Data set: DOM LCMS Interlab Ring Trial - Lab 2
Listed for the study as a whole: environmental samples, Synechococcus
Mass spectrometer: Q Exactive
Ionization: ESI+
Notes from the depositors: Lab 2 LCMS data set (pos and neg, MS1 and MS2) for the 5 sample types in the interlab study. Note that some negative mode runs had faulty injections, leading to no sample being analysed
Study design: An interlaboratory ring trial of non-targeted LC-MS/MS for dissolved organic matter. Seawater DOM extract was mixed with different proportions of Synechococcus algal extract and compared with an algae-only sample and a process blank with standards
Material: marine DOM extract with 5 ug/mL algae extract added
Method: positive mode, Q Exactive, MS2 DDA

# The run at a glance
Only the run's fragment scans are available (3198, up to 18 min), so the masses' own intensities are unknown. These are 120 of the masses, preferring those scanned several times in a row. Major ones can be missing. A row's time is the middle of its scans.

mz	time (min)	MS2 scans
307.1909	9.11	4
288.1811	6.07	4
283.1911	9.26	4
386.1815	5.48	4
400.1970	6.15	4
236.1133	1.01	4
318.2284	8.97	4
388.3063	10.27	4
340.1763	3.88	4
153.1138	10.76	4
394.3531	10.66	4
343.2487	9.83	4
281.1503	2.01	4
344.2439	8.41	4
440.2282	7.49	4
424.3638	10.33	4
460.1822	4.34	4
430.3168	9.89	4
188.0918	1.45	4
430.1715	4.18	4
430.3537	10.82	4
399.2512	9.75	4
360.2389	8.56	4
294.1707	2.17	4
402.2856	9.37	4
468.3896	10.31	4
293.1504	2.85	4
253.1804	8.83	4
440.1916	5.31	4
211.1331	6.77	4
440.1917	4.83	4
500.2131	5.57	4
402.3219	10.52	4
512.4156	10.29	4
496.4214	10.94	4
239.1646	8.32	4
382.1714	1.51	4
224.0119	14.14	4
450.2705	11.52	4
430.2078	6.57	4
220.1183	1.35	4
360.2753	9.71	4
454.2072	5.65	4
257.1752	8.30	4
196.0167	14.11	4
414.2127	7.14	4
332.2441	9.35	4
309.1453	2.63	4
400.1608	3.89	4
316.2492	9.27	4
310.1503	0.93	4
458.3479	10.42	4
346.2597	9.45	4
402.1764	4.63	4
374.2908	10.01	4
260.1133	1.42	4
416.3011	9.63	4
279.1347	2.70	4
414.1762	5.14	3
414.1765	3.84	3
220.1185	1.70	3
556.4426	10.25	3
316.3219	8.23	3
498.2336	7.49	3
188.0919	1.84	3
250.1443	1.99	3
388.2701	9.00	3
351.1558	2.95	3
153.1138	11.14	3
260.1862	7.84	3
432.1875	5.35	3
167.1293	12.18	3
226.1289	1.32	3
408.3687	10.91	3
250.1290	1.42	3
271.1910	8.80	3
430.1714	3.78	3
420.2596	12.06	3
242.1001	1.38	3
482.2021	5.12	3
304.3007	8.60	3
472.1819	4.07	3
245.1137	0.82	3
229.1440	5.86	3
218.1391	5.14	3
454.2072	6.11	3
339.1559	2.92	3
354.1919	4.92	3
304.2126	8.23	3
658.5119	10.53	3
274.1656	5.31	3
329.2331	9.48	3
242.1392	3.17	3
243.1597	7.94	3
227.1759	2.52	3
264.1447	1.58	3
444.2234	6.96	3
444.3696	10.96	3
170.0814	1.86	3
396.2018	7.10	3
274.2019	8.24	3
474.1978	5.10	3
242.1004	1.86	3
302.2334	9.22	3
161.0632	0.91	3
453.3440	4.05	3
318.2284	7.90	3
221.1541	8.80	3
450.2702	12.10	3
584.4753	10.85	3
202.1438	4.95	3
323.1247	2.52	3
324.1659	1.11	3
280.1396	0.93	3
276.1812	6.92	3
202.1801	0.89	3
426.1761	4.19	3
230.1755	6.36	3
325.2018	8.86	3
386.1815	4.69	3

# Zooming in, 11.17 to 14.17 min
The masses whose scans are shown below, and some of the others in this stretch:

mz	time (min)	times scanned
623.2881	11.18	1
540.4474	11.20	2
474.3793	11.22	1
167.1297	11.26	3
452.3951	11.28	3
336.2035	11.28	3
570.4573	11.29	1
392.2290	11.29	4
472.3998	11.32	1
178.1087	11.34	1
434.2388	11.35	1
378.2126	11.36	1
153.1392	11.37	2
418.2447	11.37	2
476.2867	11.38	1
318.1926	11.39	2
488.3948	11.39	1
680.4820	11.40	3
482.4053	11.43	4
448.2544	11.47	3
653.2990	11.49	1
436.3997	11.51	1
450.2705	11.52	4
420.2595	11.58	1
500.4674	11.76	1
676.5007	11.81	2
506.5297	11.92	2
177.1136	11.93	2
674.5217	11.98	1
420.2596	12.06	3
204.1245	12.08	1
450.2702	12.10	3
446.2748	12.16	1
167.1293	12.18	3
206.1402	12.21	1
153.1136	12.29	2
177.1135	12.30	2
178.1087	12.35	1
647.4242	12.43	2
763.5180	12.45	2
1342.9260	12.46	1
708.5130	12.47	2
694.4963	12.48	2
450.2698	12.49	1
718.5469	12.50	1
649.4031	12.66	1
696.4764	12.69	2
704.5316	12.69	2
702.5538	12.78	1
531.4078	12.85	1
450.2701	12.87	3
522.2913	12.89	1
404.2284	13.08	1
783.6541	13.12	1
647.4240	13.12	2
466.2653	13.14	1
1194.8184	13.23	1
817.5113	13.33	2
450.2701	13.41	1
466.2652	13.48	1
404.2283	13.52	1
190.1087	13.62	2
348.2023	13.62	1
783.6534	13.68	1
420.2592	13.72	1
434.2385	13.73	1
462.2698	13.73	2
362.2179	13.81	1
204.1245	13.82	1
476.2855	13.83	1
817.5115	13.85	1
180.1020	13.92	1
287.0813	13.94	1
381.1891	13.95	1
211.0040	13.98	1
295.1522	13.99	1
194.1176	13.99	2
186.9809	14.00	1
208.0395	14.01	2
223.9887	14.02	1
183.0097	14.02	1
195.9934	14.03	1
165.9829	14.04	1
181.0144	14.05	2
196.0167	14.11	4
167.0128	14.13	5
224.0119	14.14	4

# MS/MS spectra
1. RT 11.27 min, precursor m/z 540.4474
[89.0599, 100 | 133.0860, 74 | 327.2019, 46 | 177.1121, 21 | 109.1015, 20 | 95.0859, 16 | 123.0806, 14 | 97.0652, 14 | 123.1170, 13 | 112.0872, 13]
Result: Best ion formula, uncertain: C28H62NO8+. Estimated probability 0.67.
Ranked candidates for C28H58O8 [M+NH4]+: CCCCCCCCCCCCCCOCCOCCOCCOCCOCCOCCOCCO: 0.38; other: 0.62
Peak assignments: 95.0859 C7H11+; 97.0652 C6H9O+; 109.1015 C8H13+; 123.1170 C9H15+; 327.2019 C14H31O8+

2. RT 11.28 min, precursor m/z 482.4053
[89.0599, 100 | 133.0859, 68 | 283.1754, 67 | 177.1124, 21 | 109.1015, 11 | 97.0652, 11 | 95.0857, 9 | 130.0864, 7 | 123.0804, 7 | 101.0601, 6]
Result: Likely formula C25H52O7 ([M+NH4]+, ion C25H56NO7+). Estimated probability 0.84.
Ranked candidates for C25H52O7 [M+NH4]+: CCCCCCCCCCCCCOCCOCCOCCOCCOCCOCCO: 0.13; CCCCCCCCCCCC(C)OCCOCCOCCOCCOCCOCCO (in silico): 0.07; other: 0.80
Peak assignments: 95.0857 C7H11+; 97.0652 C6H9O+; 101.0601 C5H9O2+; 109.1015 C8H13+; 283.1754 C12H27O7+

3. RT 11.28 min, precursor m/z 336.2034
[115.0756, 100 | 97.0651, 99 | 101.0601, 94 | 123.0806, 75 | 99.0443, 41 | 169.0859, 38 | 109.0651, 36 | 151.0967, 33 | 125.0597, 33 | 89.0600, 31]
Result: Likely formula C15H26O7 ([M+NH4]+, ion C15H30NO7+). Estimated probability 0.89.
Peak assignments: 89.0600 C4H9O2+; 97.0651 C6H9O+; 99.0443 C5H7O2+; 101.0601 C5H9O2+; 109.0651 C7H9O+; 115.0756 C6H11O2+; 125.0597 C7H9O2+; 151.0967 C6H15O4+; 169.0859 C9H13O3+

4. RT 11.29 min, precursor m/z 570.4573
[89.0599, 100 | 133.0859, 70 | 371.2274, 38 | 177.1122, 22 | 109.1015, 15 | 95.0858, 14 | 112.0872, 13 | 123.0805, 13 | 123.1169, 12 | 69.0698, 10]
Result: Best ion formula, uncertain: C29H64NO9+. The call may need more than this one scan. Estimated probability 0.58.
Ranked candidates for C29H60O9 [M+NH4]+: CCCCCCCCCCCCCOCCOCCOCCOCCOCCOCCOCCOCCO: 0.22; CC(C)CCCCCCCCCCOCCOCCOCCOCCOCCOCCOCCOCCO: 0.06; other: 0.72
Peak assignments: 69.0698 C5H9+; 89.0599 C4H9O2+; 95.0858 C7H11+; 109.1015 C8H13+; 123.1169 C9H15+; 133.0859 C6H13O3+; 177.1122 C8H17O4+; 371.2274 C16H35O9+

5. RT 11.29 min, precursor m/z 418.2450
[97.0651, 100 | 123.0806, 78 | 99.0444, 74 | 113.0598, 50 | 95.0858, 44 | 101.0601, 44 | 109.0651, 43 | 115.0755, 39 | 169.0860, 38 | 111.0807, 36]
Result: Best ion formula, uncertain: C20H36NO8+. Estimated probability 0.80.
Peak assignments: 95.0858 C7H11+; 97.0651 C6H9O+; 99.0444 C5H7O2+; 101.0601 C5H9O2+; 109.0651 C7H9O+; 111.0807 C7H11O+; 113.0598 C6H9O2+; 115.0755 C6H11O2+; 169.0860 C9H13O3+

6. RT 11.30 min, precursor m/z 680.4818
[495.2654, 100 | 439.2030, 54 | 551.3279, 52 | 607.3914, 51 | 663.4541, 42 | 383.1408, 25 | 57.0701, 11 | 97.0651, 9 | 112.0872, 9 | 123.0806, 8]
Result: Likely Tris(2,4-di-tert-butylphenyl)phosphate, CC(C)(C)c1ccc(OP(=O)(Oc2ccc(C(C)(C)C)cc2C(C)(C)C)Oc2ccc(C(C)(C)C)cc2C(C)(C)C)c(C(C)(C)C)c1 (C42H63O4P, [M+NH4]+). Estimated probability 0.81. Likely class: Organic phosphoric acids and derivatives.
Ranked candidates for C42H63O4P [M+NH4]+: Tris(2,4-di-tert-butylphenyl)phosphate, CC(C)(C)c1ccc(OP(=O)(Oc2ccc(C(C)(C)C)cc2C(C)(C)C)Oc2ccc(C(C)(C)C)cc2C(C)(C)C)c(C(C)(C)C)c1: 0.81; other: 0.19
Peak assignments: 57.0701 C4H9+ from *C(C)(C)C; 97.0651 C6H9O+; 383.1408 C22H24O4P+; 439.2030 C26H32O4P+; 495.2654 C30H40O4P+; 551.3279 C34H48O4P+; 607.3914 C38H56O4P+ loss of C4H11N; 663.4541 C42H64O4P+ loss of NH3

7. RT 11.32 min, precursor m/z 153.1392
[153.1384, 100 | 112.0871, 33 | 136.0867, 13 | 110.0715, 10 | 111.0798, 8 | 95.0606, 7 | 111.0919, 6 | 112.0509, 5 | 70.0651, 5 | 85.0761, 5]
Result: Best ion formula, uncertain: C9H17N2+.

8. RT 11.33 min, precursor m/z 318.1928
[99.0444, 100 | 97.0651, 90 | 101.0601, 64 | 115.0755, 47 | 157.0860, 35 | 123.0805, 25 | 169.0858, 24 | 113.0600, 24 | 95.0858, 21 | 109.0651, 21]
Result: Likely formula C15H24O6 ([M+NH4]+, ion C15H28NO6+). Estimated probability 0.87.
Peak assignments: 95.0858 C7H11+; 97.0651 C6H9O+; 99.0444 C5H7O2+; 101.0601 C5H9O2+; 109.0651 C7H9O+; 113.0600 C6H9O2+; 115.0755 C6H11O2+; 157.0860 C8H13O3+; 169.0858 C9H13O3+

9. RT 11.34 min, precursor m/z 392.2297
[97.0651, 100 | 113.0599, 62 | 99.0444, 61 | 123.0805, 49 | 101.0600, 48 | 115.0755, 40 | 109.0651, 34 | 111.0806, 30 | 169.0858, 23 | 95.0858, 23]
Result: Best ion formula, uncertain: C18H34NO8+. Estimated probability 0.64.
Peak assignments: 95.0858 C7H11+; 97.0651 C6H9O+; 99.0444 C5H7O2+; 101.0600 C5H9O2+; 109.0651 C7H9O+; 111.0806 C7H11O+; 113.0599 C6H9O2+; 115.0755 C6H11O2+; 169.0858 C9H13O3+

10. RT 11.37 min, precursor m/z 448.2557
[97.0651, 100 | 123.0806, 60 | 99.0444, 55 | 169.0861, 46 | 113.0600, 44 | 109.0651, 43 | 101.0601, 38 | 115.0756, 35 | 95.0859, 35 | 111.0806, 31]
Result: Best ion formula, uncertain: C21H38NO9+. Another ion of the same compound would help confirm this. Estimated probability 0.52.
Peak assignments: 95.0859 C7H11+; 97.0651 C6H9O+; 99.0444 C5H7O2+; 101.0601 C5H9O2+; 109.0651 C7H9O+; 111.0806 C7H11O+; 113.0600 C6H9O2+; 115.0756 C6H11O2+; 169.0861 C9H13O3+

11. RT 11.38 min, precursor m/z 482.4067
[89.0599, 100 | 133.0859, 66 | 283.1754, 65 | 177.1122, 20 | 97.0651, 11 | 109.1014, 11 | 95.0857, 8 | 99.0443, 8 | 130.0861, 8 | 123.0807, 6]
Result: Likely formula C25H52O7 ([M+NH4]+, ion C25H56NO7+). Estimated probability 0.84.
Ranked candidates for C25H52O7 [M+NH4]+: CCCCCCCCCCCCCOCCOCCOCCOCCOCCOCCO: 0.13; CCCCCCCCCCCC(C)OCCOCCOCCOCCOCCOCCO (in silico): 0.07; other: 0.80
Peak assignments: 95.0857 C7H11+; 97.0651 C6H9O+; 99.0443 C5H7O2+; 109.1014 C8H13+; 283.1754 C12H27O7+

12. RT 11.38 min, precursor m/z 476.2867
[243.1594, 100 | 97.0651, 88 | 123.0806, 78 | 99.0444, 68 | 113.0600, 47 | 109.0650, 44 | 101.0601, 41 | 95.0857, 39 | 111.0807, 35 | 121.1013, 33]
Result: Best ion formula, uncertain: C23H42NO9+. Estimated probability 0.55.
Peak assignments: 95.0857 C7H11+; 97.0651 C6H9O+; 99.0444 C5H7O2+; 101.0601 C5H9O2+; 109.0650 C7H9O+; 111.0807 C7H11O+; 113.0600 C6H9O2+; 121.1013 C9H13+; 243.1594 C13H23O4+

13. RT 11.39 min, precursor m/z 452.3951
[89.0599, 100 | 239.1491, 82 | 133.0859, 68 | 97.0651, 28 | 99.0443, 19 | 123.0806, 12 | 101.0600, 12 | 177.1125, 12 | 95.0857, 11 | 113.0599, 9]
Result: Likely formula C24H50O6 ([M+NH4]+, ion C24H54NO6+). Estimated probability 0.88.
Peak assignments: 95.0857 C7H11+; 97.0651 C6H9O+; 99.0443 C5H7O2+; 101.0600 C5H9O2+; 113.0599 C6H9O2+; 239.1491 C10H23O6+

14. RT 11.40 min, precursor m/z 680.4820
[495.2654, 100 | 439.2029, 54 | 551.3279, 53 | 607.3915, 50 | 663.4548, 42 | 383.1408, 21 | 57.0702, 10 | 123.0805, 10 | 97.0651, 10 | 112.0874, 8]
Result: Likely Tris(2,4-di-tert-butylphenyl)phosphate, CC(C)(C)c1ccc(OP(=O)(Oc2ccc(C(C)(C)C)cc2C(C)(C)C)Oc2ccc(C(C)(C)C)cc2C(C)(C)C)c(C(C)(C)C)c1 (C42H63O4P, [M+NH4]+). Estimated probability 0.81. Likely class: Organic phosphoric acids and derivatives.
Ranked candidates for C42H63O4P [M+NH4]+: Tris(2,4-di-tert-butylphenyl)phosphate, CC(C)(C)c1ccc(OP(=O)(Oc2ccc(C(C)(C)C)cc2C(C)(C)C)Oc2ccc(C(C)(C)C)cc2C(C)(C)C)c(C(C)(C)C)c1: 0.81; other: 0.19
Peak assignments: 57.0702 C4H9+ from *C(C)(C)C; 97.0651 C6H9O+; 383.1408 C22H24O4P+; 439.2029 C26H32O4P+; 495.2654 C30H40O4P+; 551.3279 C34H48O4P+; 607.3915 C38H56O4P+ loss of C4H11N; 663.4548 C42H64O4P+ loss of NH3

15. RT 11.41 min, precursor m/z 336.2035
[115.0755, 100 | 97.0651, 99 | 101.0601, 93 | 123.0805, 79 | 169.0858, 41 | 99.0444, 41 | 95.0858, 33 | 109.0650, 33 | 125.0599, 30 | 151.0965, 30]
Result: Likely formula C15H26O7 ([M+NH4]+, ion C15H30NO7+). Estimated probability 0.89.
Peak assignments: 95.0858 C7H11+; 97.0651 C6H9O+; 99.0444 C5H7O2+; 101.0601 C5H9O2+; 109.0650 C7H9O+; 115.0755 C6H11O2+; 125.0599 C7H9O2+; 151.0965 C6H15O4+; 169.0858 C9H13O3+

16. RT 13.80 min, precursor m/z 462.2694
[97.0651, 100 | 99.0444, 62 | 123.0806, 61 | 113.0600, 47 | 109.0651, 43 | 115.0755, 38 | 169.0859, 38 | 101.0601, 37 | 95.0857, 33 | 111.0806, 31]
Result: Fragments with one fitting formula: 115.0755 C6H11O2+, 113.0600 C6H9O2+, 111.0806 C7H11O+, 109.0651 C7H9O+, 101.0601 C5H9O2+, 99.0444 C5H7O2+, 97.0651 C6H9O+, 95.0857 C7H11+. Ranked ion formulas (unconfirmed): C22H40NO9+ 0.43; C26H40NO4S+ 0.15. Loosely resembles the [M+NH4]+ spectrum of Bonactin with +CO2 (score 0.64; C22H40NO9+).

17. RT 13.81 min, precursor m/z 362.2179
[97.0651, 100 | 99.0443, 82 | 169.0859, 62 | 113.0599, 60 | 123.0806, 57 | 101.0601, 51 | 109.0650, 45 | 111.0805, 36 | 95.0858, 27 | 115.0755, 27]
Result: Likely formula C17H28O7 ([M+NH4]+, ion C17H32NO7+). Estimated probability 0.85.
Peak assignments: 95.0858 C7H11+; 97.0651 C6H9O+; 99.0443 C5H7O2+; 101.0601 C5H9O2+; 109.0650 C7H9O+; 111.0805 C7H11O+; 113.0599 C6H9O2+; 115.0755 C6H11O2+; 169.0859 C9H13O3+

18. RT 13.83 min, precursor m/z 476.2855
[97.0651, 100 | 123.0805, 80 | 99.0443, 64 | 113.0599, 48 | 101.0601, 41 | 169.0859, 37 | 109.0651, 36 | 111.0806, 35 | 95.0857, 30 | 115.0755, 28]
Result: Best ion formula, uncertain: C23H42NO9+. Estimated probability 0.55.
Peak assignments: 95.0857 C7H11+; 97.0651 C6H9O+; 99.0443 C5H7O2+; 101.0601 C5H9O2+; 109.0651 C7H9O+; 111.0806 C7H11O+; 113.0599 C6H9O2+; 115.0755 C6H11O2+; 169.0859 C9H13O3+

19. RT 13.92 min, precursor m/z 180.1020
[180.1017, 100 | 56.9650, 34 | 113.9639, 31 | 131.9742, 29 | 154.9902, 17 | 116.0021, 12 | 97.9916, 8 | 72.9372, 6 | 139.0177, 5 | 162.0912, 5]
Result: Likely formula C10H13NO2 ([M+H]+, ion C10H14NO2+). Some main peaks are unassigned, so the spectrum may be mixed.

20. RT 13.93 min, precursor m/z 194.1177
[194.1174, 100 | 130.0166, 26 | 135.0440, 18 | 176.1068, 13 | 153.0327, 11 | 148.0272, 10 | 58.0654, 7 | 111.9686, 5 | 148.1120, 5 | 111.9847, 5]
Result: Best ion formula, uncertain: C11H16NO2+.

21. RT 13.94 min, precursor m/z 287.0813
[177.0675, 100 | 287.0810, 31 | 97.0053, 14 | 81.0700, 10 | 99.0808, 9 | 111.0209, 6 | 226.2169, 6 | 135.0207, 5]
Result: Likely CCC1(COP(C)(=O)OC)COP(C)(=O)OC1 (C9H20O6P2, [M+H]+). Estimated probability 0.76. Likely class: Organooxygen compounds.
Ranked candidates for C9H20O6P2 [M+H]+: CCC1(COP(C)(=O)OC)COP(C)(=O)OC1: 0.76; other: 0.24
Peak assignments: 81.0700 C6H9+; 97.0053 CH6O3P+; 99.0808 C6H11O+; 111.0209 C2H8O3P+; 135.0207 C4H8O3P+; 177.0675 C7H14O3P+ from *CC1(CC)COP(C)(=O)OC1; 287.0810 C9H21O6P2+ precursor

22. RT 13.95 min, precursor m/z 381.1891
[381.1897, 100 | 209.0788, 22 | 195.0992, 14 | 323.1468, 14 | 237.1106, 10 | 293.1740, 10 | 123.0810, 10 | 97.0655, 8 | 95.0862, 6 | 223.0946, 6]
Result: Likely formula C18H30O7 ([M+Na]+, ion C18H30NaO7+). Estimated probability 0.84.
Peak assignments: 95.0862 C7H11+; 97.0655 C6H9O+; 195.0992 C9H16NaO3+; 209.0788 C9H14NaO4+; 223.0946 C10H16NaO4+; 237.1106 C11H18NaO4+; 323.1468 C15H24NaO6+ loss of C3H6O; 381.1897 C18H30NaO7+ precursor

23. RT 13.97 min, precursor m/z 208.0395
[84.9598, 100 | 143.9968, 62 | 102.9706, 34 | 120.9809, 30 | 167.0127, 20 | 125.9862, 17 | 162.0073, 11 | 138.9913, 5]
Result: Reads as calcium adduct ion (CaC7H10N3O2+). Estimated probability 0.80.

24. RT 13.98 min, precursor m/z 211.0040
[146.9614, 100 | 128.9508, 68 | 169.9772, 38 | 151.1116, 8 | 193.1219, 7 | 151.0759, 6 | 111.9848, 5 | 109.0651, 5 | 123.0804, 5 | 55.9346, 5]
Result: Reads as iron adduct ion (FeC6H9N3O2+). Estimated probability 0.72.

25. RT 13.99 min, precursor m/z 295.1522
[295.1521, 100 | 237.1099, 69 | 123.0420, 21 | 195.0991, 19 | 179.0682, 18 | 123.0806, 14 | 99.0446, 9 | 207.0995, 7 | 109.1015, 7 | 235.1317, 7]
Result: Likely formula C14H24O5 ([M+Na]+, ion C14H24NaO5+). Estimated probability 0.73.
Peak assignments: 99.0446 C5H7O2+; 109.1015 C8H13+; 123.0420 C5H8NaO2+; 179.0682 C8H12NaO3+; 195.0991 C9H16NaO3+; 207.0995 C10H16NaO3+ loss of C4H8O2; 235.1317 C12H20NaO3+ loss of C2H4O2; 237.1099 C11H18NaO4+ loss of C3H6O; 295.1521 C14H24NaO5+ precursor

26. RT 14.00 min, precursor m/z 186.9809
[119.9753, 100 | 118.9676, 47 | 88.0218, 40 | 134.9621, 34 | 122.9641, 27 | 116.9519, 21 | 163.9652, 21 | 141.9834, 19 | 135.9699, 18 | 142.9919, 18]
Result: Reads as inorganic or metal-containing ion. Estimated probability 0.80.

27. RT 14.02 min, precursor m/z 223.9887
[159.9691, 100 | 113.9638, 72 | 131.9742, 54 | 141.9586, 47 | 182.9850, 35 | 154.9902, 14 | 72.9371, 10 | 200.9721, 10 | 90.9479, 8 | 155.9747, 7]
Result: Reads as inorganic or metal-containing ion. Estimated probability 0.80.

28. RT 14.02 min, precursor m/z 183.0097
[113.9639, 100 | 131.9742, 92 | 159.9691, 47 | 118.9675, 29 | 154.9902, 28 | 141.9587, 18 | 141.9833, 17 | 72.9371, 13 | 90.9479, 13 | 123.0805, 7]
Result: Reads as inorganic or metal-containing ion. Estimated probability 0.80.

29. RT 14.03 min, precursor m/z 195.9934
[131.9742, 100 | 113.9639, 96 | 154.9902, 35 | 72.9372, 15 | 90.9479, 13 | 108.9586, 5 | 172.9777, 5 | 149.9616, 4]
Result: Reads as inorganic or metal-containing ion. Estimated probability 0.80.

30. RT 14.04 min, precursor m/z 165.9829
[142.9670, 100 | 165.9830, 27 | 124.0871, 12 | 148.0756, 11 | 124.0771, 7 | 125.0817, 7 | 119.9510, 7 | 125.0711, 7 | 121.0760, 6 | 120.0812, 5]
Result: No annotation.

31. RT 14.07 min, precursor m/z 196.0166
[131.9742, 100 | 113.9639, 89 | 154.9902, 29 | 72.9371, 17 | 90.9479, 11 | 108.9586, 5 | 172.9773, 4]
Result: Reads as inorganic or metal-containing ion. Estimated probability 0.80.

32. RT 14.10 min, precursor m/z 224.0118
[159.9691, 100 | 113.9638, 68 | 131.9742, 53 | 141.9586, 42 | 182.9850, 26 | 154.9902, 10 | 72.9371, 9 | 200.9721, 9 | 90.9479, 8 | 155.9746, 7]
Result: Reads as inorganic or metal-containing ion. Estimated probability 0.80.

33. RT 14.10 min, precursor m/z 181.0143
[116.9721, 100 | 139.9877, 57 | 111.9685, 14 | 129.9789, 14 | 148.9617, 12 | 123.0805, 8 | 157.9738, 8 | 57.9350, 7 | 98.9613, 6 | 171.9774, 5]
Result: Reads as inorganic or metal-containing ion. Estimated probability 0.80.

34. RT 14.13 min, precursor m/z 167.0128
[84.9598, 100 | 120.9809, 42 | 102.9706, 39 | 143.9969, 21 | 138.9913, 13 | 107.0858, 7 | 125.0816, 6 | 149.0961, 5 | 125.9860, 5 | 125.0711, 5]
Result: Reads as inorganic or metal-containing ion. Estimated probability 0.80.

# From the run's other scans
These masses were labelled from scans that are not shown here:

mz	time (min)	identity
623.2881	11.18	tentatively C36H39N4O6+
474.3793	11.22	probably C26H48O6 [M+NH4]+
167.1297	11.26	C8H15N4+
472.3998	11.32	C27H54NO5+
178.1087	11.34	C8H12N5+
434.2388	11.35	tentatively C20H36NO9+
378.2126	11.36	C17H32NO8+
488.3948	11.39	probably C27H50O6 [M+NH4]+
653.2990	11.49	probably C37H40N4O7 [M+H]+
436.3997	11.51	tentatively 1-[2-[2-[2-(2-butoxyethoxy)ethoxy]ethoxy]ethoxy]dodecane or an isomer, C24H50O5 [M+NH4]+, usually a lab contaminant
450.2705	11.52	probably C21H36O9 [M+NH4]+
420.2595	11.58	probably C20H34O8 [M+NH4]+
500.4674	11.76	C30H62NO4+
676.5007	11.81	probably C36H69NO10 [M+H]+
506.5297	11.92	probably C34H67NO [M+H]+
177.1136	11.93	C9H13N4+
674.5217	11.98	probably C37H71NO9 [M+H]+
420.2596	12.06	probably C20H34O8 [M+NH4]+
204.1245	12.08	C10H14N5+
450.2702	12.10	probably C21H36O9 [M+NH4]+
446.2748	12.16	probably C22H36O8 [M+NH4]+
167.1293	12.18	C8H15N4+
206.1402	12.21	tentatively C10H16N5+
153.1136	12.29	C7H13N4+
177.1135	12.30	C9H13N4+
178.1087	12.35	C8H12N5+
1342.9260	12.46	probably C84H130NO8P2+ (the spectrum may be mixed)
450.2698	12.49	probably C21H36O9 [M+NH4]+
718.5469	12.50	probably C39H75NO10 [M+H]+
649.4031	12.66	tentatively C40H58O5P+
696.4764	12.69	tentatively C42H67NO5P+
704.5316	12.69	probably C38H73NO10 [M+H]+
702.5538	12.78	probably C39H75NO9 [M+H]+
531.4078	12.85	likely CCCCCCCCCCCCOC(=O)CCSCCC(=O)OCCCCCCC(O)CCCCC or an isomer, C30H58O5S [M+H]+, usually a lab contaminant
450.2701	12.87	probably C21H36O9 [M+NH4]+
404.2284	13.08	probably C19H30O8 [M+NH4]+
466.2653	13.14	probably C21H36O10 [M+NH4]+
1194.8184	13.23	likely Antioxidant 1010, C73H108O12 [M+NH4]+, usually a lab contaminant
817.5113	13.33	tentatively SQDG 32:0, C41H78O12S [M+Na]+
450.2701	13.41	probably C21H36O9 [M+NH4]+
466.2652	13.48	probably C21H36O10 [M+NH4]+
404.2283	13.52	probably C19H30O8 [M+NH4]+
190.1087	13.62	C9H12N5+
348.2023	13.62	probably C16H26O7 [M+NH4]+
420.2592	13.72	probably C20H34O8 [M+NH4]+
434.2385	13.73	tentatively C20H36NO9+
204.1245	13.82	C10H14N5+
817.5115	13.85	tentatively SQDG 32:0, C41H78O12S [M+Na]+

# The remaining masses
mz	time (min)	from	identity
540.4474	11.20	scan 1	tentatively C28H62NO8+, in a PEG-type series, so probably a contaminant
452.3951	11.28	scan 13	probably C24H50O6 [M+NH4]+, in a PEG-type series, so probably a contaminant
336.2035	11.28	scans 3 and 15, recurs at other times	probably C15H26O7 [M+NH4]+ (perhaps background, or a peak's tail)
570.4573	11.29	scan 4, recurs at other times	tentatively C29H64NO9+ (perhaps background, or a peak's tail)
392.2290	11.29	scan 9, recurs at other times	tentatively C18H34NO8+ (perhaps background, or a peak's tail)
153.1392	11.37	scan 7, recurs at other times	tentatively C9H17N2+ (perhaps background, or a peak's tail)
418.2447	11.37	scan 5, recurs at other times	tentatively C20H36NO8+ (perhaps background, or a peak's tail)
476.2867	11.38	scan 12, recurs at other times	tentatively C23H42NO9+ (perhaps background, or a peak's tail)
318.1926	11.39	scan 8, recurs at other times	probably C15H24O6 [M+NH4]+ (perhaps background, or a peak's tail)
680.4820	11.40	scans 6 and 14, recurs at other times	likely Tris(2,4-di-tert-butylphenyl)phosphate, C42H63O4P [M+NH4]+, usually a lab contaminant (perhaps background, or a peak's tail)
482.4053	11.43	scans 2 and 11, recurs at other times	probably C25H52O7 [M+NH4]+ (perhaps background, or a peak's tail)
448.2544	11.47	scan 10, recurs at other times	tentatively C21H38NO9+ (perhaps background, or a peak's tail)
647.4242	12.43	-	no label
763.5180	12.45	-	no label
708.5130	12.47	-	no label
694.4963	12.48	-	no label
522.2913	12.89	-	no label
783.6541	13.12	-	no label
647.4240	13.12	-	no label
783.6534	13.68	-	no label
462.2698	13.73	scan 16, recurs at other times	no label (perhaps background, or a peak's tail)
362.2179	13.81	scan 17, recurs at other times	probably C17H28O7 [M+NH4]+ (perhaps background, or a peak's tail)
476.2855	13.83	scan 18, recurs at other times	tentatively C23H42NO9+ (perhaps background, or a peak's tail)
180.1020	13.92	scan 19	probably C10H13NO2 [M+H]+ (the spectrum may be mixed)
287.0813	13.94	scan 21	likely CCC1(COP(C)(=O)OC)COP(C)(=O)OC1, C9H20O6P2 [M+H]+, usually a lab contaminant
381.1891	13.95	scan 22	probably C18H30O7 [M+Na]+
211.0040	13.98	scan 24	probably an iron adduct ion
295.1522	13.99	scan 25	probably C14H24O5 [M+Na]+
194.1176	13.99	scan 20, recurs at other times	tentatively C11H16NO2+ (perhaps background, or a peak's tail)
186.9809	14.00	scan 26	probably an inorganic or metal-containing ion
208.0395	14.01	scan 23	probably a calcium adduct ion
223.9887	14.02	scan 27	probably an inorganic or metal-containing ion
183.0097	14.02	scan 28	probably an inorganic or metal-containing ion
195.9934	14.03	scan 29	probably an inorganic or metal-containing ion
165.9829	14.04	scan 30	no label
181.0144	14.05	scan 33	probably an inorganic or metal-containing ion
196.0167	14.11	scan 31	probably an inorganic or metal-containing ion
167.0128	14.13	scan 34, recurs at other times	probably an inorganic or metal-containing ion (perhaps background, or a peak's tail)
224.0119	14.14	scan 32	probably an inorganic or metal-containing ion